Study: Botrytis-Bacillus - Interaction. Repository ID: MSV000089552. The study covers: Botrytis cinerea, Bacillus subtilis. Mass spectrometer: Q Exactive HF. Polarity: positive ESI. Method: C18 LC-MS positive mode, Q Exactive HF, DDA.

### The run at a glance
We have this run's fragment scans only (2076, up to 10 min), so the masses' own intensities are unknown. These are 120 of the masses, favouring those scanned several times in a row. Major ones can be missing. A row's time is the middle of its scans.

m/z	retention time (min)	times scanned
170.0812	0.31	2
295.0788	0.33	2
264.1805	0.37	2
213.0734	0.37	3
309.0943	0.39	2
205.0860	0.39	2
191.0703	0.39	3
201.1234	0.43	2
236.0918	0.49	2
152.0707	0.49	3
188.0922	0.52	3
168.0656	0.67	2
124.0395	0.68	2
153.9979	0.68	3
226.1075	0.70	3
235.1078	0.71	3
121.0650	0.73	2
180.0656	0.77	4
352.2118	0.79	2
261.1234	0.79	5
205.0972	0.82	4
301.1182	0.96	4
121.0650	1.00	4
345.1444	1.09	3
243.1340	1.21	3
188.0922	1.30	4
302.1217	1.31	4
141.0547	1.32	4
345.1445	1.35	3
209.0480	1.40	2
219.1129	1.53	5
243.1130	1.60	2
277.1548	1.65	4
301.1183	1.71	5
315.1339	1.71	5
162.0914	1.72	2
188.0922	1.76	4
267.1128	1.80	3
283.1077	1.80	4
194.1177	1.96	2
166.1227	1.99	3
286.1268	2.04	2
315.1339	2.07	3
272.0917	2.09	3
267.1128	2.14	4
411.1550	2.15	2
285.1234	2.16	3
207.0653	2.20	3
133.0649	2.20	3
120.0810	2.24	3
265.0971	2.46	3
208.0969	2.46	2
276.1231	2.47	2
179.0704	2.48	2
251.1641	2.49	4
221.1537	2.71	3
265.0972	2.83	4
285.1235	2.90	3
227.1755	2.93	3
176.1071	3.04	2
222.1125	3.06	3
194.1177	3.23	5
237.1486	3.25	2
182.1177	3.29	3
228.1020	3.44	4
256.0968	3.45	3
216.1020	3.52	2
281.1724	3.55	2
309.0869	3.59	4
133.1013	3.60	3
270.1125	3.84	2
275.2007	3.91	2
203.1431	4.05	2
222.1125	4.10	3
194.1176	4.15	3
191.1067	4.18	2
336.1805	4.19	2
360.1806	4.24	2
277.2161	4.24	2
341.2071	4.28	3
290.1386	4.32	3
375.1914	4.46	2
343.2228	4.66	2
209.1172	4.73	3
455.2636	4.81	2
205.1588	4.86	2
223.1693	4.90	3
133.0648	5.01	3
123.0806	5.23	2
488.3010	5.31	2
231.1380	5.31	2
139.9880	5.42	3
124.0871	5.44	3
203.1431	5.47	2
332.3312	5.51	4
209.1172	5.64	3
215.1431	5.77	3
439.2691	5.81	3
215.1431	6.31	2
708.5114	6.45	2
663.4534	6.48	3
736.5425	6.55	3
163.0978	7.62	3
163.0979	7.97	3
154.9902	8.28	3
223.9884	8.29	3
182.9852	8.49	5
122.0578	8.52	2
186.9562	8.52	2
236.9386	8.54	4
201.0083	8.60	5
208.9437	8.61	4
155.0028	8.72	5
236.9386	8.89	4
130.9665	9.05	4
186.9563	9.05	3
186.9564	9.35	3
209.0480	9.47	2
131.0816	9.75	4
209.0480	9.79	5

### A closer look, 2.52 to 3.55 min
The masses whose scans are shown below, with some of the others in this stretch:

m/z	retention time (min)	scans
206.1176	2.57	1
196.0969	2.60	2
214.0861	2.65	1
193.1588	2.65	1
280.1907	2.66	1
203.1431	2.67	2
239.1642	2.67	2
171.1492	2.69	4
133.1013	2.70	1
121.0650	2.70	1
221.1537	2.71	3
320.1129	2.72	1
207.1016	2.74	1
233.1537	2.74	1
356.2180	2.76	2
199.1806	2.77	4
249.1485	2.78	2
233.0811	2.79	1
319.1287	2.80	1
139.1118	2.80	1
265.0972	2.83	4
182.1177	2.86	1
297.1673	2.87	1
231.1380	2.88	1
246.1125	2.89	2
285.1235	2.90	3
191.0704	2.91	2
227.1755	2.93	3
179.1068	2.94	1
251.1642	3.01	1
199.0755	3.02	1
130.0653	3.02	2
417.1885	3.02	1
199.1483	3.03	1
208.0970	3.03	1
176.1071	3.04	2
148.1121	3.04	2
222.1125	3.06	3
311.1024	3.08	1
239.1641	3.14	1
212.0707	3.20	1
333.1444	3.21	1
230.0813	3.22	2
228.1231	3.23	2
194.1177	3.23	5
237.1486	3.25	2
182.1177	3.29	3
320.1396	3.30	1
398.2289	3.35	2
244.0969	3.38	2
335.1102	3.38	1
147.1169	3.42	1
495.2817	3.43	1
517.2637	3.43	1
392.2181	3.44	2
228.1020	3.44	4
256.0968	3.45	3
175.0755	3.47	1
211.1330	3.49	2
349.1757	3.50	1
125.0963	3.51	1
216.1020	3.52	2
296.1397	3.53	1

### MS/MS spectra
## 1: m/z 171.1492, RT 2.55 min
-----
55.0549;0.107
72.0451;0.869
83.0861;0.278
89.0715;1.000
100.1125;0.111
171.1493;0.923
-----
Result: Likely formula C9H18N2O ([M+H]+, ion C9H19N2O+). (p = 0.89).
Peak assignments:
- 171.1493: precursor
- 100.1125: C6H14N+ loss of C3H5NO
- 89.0715: C3H9N2O+ loss of C6H10
- 83.0861: C6H11+ loss of C3H8N2O
- 72.0451: C3H6NO+ loss of C6H13N
- 55.0549: C4H7+ loss of C5H12N2O
Possible structures for C9H18N2O [M+H]+ (probability):
- 3-Cyclohexyl-1,1-dimethylurea, CN(C)C(=O)NC1CCCCC1: 28%
- other: 72%

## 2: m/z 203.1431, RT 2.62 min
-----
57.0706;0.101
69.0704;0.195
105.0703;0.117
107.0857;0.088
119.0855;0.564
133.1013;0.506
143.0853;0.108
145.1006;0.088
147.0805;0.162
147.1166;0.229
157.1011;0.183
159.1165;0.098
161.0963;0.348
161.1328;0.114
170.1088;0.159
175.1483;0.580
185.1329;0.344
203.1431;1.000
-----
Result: Composition C14H19O+; not identified further. (p = 1.00).
Peak assignments:
- 203.1431: precursor
- 185.1329: C14H17+ loss of H2O
- 175.1483: C13H19+ loss of CO
- 170.1088: C13H14+•
- 161.1328: C12H17+ loss of C2H2O
- 161.0963: C11H13O+ loss of C3H6
- 159.1165: C12H15+ loss of C2H4O
- 157.1011: C12H13+ loss of C2H6O
- 147.1166: C11H15+ loss of C3H4O
- 147.0805: C10H11O+ loss of C4H8
- 145.1006: C11H13+ loss of C3H6O
- 143.0853: C11H11+ loss of C3H8O
- 133.1013: C10H13+ loss of C4H6O
- 119.0855: C9H11+ loss of C5H8O
- 107.0857: C8H11+ loss of C6H8O
- 105.0703: C8H9+ loss of C6H10O
- 69.0704: C5H9+ loss of C9H10O
- 57.0706: C4H9+ loss of C10H10O

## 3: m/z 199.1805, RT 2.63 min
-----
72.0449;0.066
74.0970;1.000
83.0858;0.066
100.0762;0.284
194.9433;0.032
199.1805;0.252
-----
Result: Likely formula C11H22N2O ([M+H]+, ion C11H23N2O+). (p = 0.96).
Peak assignments:
- 199.1805: precursor
- 100.0762: C5H10NO+ loss of C6H13N
- 83.0858: C6H11+ loss of C5H12N2O
- 74.0970: C4H12N+ loss of C7H11NO
- 72.0449: C3H6NO+ loss of C8H17N
Possible structures for C11H22N2O [M+H]+ (probability):
- 3-cyclohexyl-1,1-diethylurea, CCN(CC)C(=O)NC1CCCCC1: 20%
- other: 80%

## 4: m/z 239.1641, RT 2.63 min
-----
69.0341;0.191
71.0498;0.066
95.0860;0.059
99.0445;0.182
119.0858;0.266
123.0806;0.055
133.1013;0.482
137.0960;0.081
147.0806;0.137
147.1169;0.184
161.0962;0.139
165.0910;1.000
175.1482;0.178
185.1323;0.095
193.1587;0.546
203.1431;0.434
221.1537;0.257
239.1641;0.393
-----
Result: Likely formula C14H22O3 ([M+H]+, ion C14H23O3+). (p = 0.91).
Peak assignments:
- 239.1641: precursor
- 221.1537: C14H21O2+ loss of H2O
- 203.1431: C14H19O+ loss of 2 H2O
- 193.1587: C13H21O+ loss of CH2O2
- 185.1323: C14H17+ loss of 3 H2O
- 175.1482: C13H19+ loss of CH2O2 + H2O
- 165.0910: C10H13O2+ loss of C4H10O
- 161.0962: C11H13O+
- 147.1169: C11H15+ loss of C3H8O3
- 137.0960: C9H13O+ loss of C5H10O2
- 133.1013: C10H13+ loss of C4H10O3
- 123.0806: C8H11O+ loss of C6H12O2
- 119.0858: C9H11+ loss of C5H12O3
- 99.0445: C5H7O2+ loss of C9H16O
- 95.0860: C7H11+ loss of C7H12O3
- 71.0498: C4H7O+ loss of C10H16O2
- 69.0341: C4H5O+ loss of C10H18O2

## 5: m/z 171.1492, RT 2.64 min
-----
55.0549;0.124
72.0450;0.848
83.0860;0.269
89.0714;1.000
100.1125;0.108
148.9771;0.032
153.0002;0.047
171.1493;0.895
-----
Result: Likely formula C9H18N2O ([M+H]+, ion C9H19N2O+). (p = 0.90).
Peak assignments:
- 171.1493: precursor
- 100.1125: C6H14N+ loss of C3H5NO
- 89.0714: C3H9N2O+ loss of C6H10
- 83.0860: C6H11+ loss of C3H8N2O
- 72.0450: C3H6NO+ loss of C6H13N
- 55.0549: C4H7+ loss of C5H12N2O
Possible structures for C9H18N2O [M+H]+ (probability):
- 3-Cyclohexyl-1,1-dimethylurea, CN(C)C(=O)NC1CCCCC1: 28%
- other: 72%

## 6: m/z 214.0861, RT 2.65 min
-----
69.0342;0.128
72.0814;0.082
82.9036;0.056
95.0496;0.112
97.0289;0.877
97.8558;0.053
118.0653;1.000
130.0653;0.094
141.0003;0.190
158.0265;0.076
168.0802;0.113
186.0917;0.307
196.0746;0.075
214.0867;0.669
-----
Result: Composition C13H12NO2+; not identified further. (p = 0.99).
Peak assignments:
- 214.0867: precursor
- 186.0917: C12H12NO+ loss of CO
- 168.0802: C12H10N+ loss of CH2O2
- 130.0653: C9H8N+ loss of C4H4O2
- 118.0653: C8H8N+ loss of C5H4O2
- 97.0289: C5H5O2+ loss of C8H7N
- 95.0496: C6H7O+ loss of C7H5NO
- 69.0342: C4H5O+ loss of C9H7NO

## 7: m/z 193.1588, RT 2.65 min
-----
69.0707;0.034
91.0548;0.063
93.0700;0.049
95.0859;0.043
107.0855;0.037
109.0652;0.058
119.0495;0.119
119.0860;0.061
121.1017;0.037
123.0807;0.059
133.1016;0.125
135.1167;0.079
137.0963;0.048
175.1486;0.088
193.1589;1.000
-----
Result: Composition C13H21O+; not identified further. (p = 1.00).
Peak assignments:
- 193.1589: precursor
- 175.1486: C13H19+ loss of H2O
- 137.0963: C9H13O+ loss of C4H8
- 135.1167: C10H15+ loss of C3H6O
- 133.1016: C10H13+ loss of C3H8O
- 123.0807: C8H11O+ loss of C5H10
- 121.1017: C9H13+ loss of C4H8O
- 119.0860: C9H11+ loss of C4H10O
- 109.0652: C7H9O+ loss of C6H12
- 107.0855: C8H11+ loss of C5H10O
- 95.0859: C7H11+ loss of C6H10O
- 93.0700: C7H9+ loss of C6H12O
- 91.0548: C7H7+ loss of C6H14O
- 69.0707: C5H9+ loss of C8H12O

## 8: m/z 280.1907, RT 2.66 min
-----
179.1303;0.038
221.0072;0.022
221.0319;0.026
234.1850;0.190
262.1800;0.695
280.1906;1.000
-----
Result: Likely formula C16H25NO3 ([M+H]+, ion C16H26NO3+). (p = 0.97).
Peak assignments:
- 280.1906: precursor
- 262.1800: C16H24NO2+ loss of H2O
- 234.1850: C15H24NO+ loss of CH2O2

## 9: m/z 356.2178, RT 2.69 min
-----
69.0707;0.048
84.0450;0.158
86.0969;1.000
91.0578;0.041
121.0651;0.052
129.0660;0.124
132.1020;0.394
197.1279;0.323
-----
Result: Composition C17H30N3O5+; not identified further. (p = 1.00).
Peak assignments:
- 197.1279: C10H17N2O2+ loss of C7H13NO3
- 132.1020: C6H14NO2+
- 129.0660: C5H9N2O2+
- 121.0651: C8H9O+
- 86.0969: C5H12N+
- 84.0450: C4H6NO+
- 69.0707: C5H9+

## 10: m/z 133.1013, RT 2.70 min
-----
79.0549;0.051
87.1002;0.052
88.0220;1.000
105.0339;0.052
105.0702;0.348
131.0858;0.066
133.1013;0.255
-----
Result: Composition C10H13+; not identified further. Much of the strong signal is not assigned to this ion.

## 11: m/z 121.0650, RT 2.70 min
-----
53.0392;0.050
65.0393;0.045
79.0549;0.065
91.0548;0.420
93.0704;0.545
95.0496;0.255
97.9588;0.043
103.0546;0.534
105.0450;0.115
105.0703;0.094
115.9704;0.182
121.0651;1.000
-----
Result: Composition C8H9O+; not identified further. (p = 1.00).
Peak assignments:
- 121.0651: precursor
- 103.0546: C8H7+ loss of H2O
- 95.0496: C6H7O+ loss of C2H2
- 93.0704: C7H9+ loss of CO
- 91.0548: C7H7+ loss of CH2O
- 79.0549: C6H7+ loss of C2H2O
- 65.0393: C5H5+ loss of C3H4O
- 53.0392: C4H5+ loss of C4H4O

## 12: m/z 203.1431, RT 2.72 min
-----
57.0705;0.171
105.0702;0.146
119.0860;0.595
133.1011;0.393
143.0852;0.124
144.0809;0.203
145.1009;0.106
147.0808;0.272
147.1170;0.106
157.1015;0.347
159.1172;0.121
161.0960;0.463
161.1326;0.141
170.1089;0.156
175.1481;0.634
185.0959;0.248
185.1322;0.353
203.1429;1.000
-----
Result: Comes out with scan 4, and together they fit one molecule, C14H22O3, as [M+H]+ there and [M+H-2H2O]+ here. From this scan alone: Losses from the precursor: H2O to 185.1322, CO to 175.1481, C3H6 to 161.0960, C2H6O to 157.1015. Low-mass fragments fit 161.1326 C12H17+, 161.0960 C11H13O+, 159.1172 C12H15+, 157.1015 C12H13+, 147.1170 C11H15+, 144.0809 C10H10N+, 133.1011 C10H13+, 119.0860 C9H11+, 105.0702 C8H9+.

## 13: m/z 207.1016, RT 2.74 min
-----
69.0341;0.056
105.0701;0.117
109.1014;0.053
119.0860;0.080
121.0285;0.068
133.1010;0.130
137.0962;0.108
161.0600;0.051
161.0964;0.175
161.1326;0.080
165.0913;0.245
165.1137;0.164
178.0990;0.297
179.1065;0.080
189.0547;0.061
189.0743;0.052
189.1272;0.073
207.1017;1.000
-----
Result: Composition C12H15O3+; not identified further. (p = 0.99).
Peak assignments:
- 207.1017: precursor
- 179.1065: C11H15O2+ loss of CO
- 178.0990: C11H14O2+•
- 165.0913: C10H13O2+ loss of C2H2O
- 161.0964: C11H13O+ loss of CH2O2
- 161.0600: C10H9O2+ loss of C2H6O
- 137.0962: C9H13O+ loss of C3H2O2
- 133.1010: C10H13+ loss of C2H2O3
- 121.0285: C7H5O2+ loss of C5H10O
- 119.0860: C9H11+ loss of C3H4O3
- 109.1014: C8H13+ loss of C4H2O3
- 105.0701: C8H9+ loss of C4H6O3
- 69.0341: C4H5O+ loss of C8H10O2

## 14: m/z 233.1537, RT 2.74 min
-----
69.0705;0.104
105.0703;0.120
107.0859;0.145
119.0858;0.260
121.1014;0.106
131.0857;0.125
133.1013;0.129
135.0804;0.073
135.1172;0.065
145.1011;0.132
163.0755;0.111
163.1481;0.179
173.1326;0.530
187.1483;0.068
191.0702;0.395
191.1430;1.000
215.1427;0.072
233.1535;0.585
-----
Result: Composition C15H21O2+; not identified further. (p = 1.00).
Peak assignments:
- 233.1535: precursor
- 215.1427: C15H19O+ loss of H2O
- 191.1430: C13H19O+ loss of C2H2O
- 187.1483: C14H19+ loss of CH2O2
- 173.1326: C13H17+ loss of C2H4O2
- 163.1481: C12H19+ loss of C3H2O2
- 163.0755: C10H11O2+ loss of C5H10
- 145.1011: C11H13+ loss of C4H8O2
- 135.1172: C10H15+ loss of C5H6O2
- 135.0804: C9H11O+ loss of C6H10O
- 133.1013: C10H13+ loss of C5H8O2
- 131.0857: C10H11+ loss of C5H10O2
- 121.1014: C9H13+ loss of C6H8O2
- 119.0858: C9H11+ loss of C6H10O2
- 107.0859: C8H11+ loss of C7H10O2
- 105.0703: C8H9+ loss of C7H12O2
- 69.0705: C5H9+ loss of C10H12O2

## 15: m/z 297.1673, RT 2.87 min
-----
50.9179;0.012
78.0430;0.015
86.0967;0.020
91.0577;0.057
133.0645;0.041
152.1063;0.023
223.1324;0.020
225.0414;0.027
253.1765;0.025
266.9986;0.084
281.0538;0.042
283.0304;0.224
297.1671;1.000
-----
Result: Best ion formula, uncertain: C14H26NaO5+. Another ion of the same compound would help confirm this.

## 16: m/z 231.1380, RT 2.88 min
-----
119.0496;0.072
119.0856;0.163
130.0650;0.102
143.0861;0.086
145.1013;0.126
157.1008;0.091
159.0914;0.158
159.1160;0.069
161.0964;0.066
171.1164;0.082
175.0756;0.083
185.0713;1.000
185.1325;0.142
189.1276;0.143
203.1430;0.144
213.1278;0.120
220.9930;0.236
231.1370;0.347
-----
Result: Composition C15H19O2+; not identified further. Much of the strong signal is not assigned to this ion.

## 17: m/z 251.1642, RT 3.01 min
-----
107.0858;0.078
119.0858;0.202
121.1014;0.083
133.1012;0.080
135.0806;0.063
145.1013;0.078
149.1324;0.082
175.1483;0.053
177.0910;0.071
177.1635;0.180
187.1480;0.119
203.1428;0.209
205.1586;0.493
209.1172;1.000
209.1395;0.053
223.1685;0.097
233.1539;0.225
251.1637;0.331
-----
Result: Likely formula C15H22O3 ([M+H]+, ion C15H23O3+). (p = 0.91).
Peak assignments:
- 251.1637: precursor
- 233.1539: C15H21O2+ loss of H2O
- 209.1172: C12H17O3+ loss of C3H6
- 205.1586: C14H21O+ loss of CH2O2
- 203.1428: C14H19O+ loss of CH4O2
- 187.1480: C14H19+ loss of CH2O2 + H2O
- 177.1635: C13H21+ loss of C2H2O3
- 177.0910: C11H13O2+ loss of C4H10O
- 175.1483: C13H19+ loss of C2H4O3
- 149.1324: C11H17+ loss of C4H6O3
- 145.1013: C11H13+ loss of C4H10O3
- 135.0806: C9H11O+ loss of C6H12O2
- 133.1012: C10H13+ loss of C5H10O3
- 121.1014: C9H13+ loss of C6H10O3
- 119.0858: C9H11+ loss of C6H12O3
- 107.0858: C8H11+ loss of C7H12O3

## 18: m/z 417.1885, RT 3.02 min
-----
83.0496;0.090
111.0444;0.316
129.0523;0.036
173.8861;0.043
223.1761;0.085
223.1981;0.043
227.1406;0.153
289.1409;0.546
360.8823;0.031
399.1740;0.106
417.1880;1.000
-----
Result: Best ion formula, uncertain: C21H30NaO7+. (p = 0.76).
Peak assignments:
- 417.1880: precursor
- 289.1409: C15H22NaO4+ loss of C6H8O3
- 227.1406: C14H20NaO+ loss of C7H10O6
- 129.0523: C4H10NaO3+
- 111.0444: C6H7O2+
- 83.0496: C5H7O+

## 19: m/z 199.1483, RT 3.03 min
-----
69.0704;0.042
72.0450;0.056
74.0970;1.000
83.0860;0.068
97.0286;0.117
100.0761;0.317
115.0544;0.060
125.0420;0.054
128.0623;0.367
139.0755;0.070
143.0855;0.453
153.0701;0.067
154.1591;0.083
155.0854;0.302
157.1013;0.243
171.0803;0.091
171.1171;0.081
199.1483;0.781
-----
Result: Best ion formula, uncertain: C15H19+.

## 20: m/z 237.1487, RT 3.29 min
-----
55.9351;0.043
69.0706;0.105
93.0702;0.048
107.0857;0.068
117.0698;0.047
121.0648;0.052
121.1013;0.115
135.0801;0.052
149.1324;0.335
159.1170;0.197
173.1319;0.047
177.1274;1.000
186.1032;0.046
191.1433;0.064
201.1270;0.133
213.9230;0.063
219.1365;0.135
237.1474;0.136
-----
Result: Composition C14H21O3+; not identified further. A better scan would help confirm this. (p = 0.98).
Peak assignments:
- 237.1474: precursor
- 201.1270: C14H17O+ loss of 2 H2O
- 191.1433: C13H19O+ loss of CH2O2
- 177.1274: C12H17O+ loss of C2H4O2
- 173.1319: C13H17+ loss of CH2O2 + H2O
- 159.1170: C12H15+ loss of C2H6O3
- 149.1324: C11H17+ loss of C3H4O3
- 135.0801: C9H11O+ loss of C5H10O2
- 121.1013: C9H13+ loss of C5H8O3
- 121.0648: C8H9O+ loss of C6H12O2
- 117.0698: C9H9+ loss of C5H12O3
- 107.0857: C8H11+ loss of C6H10O3
- 93.0702: C7H9+ loss of C7H12O3
- 69.0706: C5H9+ loss of C9H12O3

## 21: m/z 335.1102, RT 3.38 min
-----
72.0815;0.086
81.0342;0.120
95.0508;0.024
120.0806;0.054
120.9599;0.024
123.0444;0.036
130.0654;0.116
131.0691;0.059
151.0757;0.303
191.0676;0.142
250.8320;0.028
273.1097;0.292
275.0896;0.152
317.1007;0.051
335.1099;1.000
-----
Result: Losses from the precursor: H2O to 317.1007, C2H4O2 to 275.0896. Low-mass fragments fit 151.0757 C9H11O2+, 130.0654 C9H8N+, 123.0444 C7H7O2+, 120.0806 C8H10N+. Possible markers: 130.0654 (indole methylene), 120.0806 (phenylalanine immonium).

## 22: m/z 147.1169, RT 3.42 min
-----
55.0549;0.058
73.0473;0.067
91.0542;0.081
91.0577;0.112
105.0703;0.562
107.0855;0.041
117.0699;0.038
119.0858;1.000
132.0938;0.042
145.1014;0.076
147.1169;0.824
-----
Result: Composition C11H15+; not identified further. (p = 1.00).
Peak assignments:
- 147.1169: precursor
- 119.0858: C9H11+ loss of C2H4
- 107.0855: C8H11+ loss of C3H4
- 105.0703: C8H9+ loss of C3H6
- 91.0542: C7H7+ loss of C4H8
- 55.0549: C4H7+ loss of C7H8

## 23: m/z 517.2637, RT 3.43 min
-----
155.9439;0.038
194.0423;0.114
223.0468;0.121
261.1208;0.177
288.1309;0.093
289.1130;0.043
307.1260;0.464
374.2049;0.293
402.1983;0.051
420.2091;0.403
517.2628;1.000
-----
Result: Likely formula C24H38N4O7 ([M+Na]+, ion C24H38N4NaO7+). (p = 0.94).
Peak assignments:
- 517.2628: precursor
- 374.2049: C18H29N3NaO4+ loss of C6H9NO3
- 307.1260: C10H19N4O7+
- 289.1130: C8H18N4NaO6+
- 223.0468: C8H7N4O4+
- 194.0423: C7H9NNaO4+

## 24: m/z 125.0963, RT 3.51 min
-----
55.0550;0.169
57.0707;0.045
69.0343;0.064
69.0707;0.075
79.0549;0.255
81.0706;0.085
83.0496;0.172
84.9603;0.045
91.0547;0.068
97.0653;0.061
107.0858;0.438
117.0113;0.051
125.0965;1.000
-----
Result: Composition C8H13O+; not identified further. (p = 0.99).
Peak assignments:
- 125.0965: precursor
- 107.0858: C8H11+ loss of H2O
- 97.0653: C6H9O+ loss of C2H4
- 91.0547: C7H7+
- 83.0496: C5H7O+ loss of C3H6
- 81.0706: C6H9+ loss of C2H4O
- 79.0549: C6H7+ loss of C2H6O
- 69.0707: C5H9+ loss of C3H4O
- 69.0343: C4H5O+ loss of C4H8
- 57.0707: C4H9+ loss of C4H4O
- 55.0550: C4H7+ loss of C4H6O

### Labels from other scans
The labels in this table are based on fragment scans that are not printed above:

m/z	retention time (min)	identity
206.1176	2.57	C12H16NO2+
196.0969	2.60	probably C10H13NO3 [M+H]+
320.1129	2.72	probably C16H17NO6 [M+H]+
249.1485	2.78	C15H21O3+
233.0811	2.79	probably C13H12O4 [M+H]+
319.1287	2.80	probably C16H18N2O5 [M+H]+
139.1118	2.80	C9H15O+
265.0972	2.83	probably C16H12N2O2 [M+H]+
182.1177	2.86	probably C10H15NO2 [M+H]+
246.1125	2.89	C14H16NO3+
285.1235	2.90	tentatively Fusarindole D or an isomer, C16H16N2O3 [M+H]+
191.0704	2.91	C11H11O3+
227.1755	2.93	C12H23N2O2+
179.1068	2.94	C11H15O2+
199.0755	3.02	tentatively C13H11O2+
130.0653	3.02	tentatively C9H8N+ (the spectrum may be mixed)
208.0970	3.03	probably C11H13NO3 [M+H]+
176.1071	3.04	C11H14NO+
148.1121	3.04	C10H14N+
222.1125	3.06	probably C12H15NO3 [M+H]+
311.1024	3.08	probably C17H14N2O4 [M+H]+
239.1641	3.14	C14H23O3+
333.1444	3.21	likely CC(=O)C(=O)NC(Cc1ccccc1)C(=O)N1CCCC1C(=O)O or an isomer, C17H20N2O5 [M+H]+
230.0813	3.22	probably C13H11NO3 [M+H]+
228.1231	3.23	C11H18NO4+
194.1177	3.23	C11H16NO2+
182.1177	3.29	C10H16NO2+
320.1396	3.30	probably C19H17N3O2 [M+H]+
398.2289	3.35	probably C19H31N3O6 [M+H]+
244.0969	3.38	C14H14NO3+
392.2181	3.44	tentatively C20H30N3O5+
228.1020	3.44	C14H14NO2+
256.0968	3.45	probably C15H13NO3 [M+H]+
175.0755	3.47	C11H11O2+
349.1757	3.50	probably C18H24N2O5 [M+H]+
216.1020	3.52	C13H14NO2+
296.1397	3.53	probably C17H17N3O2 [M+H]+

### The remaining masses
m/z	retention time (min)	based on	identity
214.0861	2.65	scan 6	C13H12NO2+
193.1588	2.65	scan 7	C13H21O+
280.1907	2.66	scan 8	probably C16H25NO3 [M+H]+
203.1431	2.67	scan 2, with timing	probably [M+H-2H2O]+ of the molecule that gives 239.1642 (C14H22O3)
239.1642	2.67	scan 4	probably C14H22O3 [M+H]+
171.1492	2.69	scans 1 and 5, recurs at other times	probably C9H18N2O [M+H]+ (perhaps background, or a peak's tail)
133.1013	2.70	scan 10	probably C10H13+ (the spectrum may be mixed)
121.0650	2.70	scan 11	C8H9O+
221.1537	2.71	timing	probably [M+H-H2O]+ of the molecule that gives 239.1642 (C14H22O3)
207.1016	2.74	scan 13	C12H15O3+
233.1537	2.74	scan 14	C15H21O2+
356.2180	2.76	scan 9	C17H30N3O5+
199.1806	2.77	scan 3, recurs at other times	probably C11H22N2O [M+H]+ (perhaps background, or a peak's tail)
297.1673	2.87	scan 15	tentatively C14H26NaO5+
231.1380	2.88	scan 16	probably C15H19O2+ (the spectrum may be mixed)
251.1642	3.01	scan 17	probably C15H22O3 [M+H]+
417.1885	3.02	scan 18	tentatively C21H30NaO7+
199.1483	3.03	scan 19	tentatively C15H19+
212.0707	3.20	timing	probably [M+H-H2O]+ of the molecule that gives 230.0813 (C13H11NO3)
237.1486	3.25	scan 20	probably C14H21O3+
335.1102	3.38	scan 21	unlabelled
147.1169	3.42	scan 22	C11H15+
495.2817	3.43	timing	probably [M+H]+ of the molecule that gives 517.2637 (C24H38N4O7)
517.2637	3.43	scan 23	probably C24H38N4O7 [M+Na]+
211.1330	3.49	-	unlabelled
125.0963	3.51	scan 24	C8H13O+

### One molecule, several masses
- At 2.67 min, 3 masses probably come from one molecule, C14H22O3: 239.1642 [M+H]+, 221.1537 [M+H-H2O]+ and 203.1431 [M+H-2H2O]+.
- At 3.22 min, 2 masses probably come from one molecule, C13H11NO3: 230.0813 [M+H]+ and 212.0707 [M+H-H2O]+.
- At 3.43 min, 2 masses probably come from one molecule, C24H38N4O7: 517.2637 [M+Na]+ and 495.2817 [M+H]+.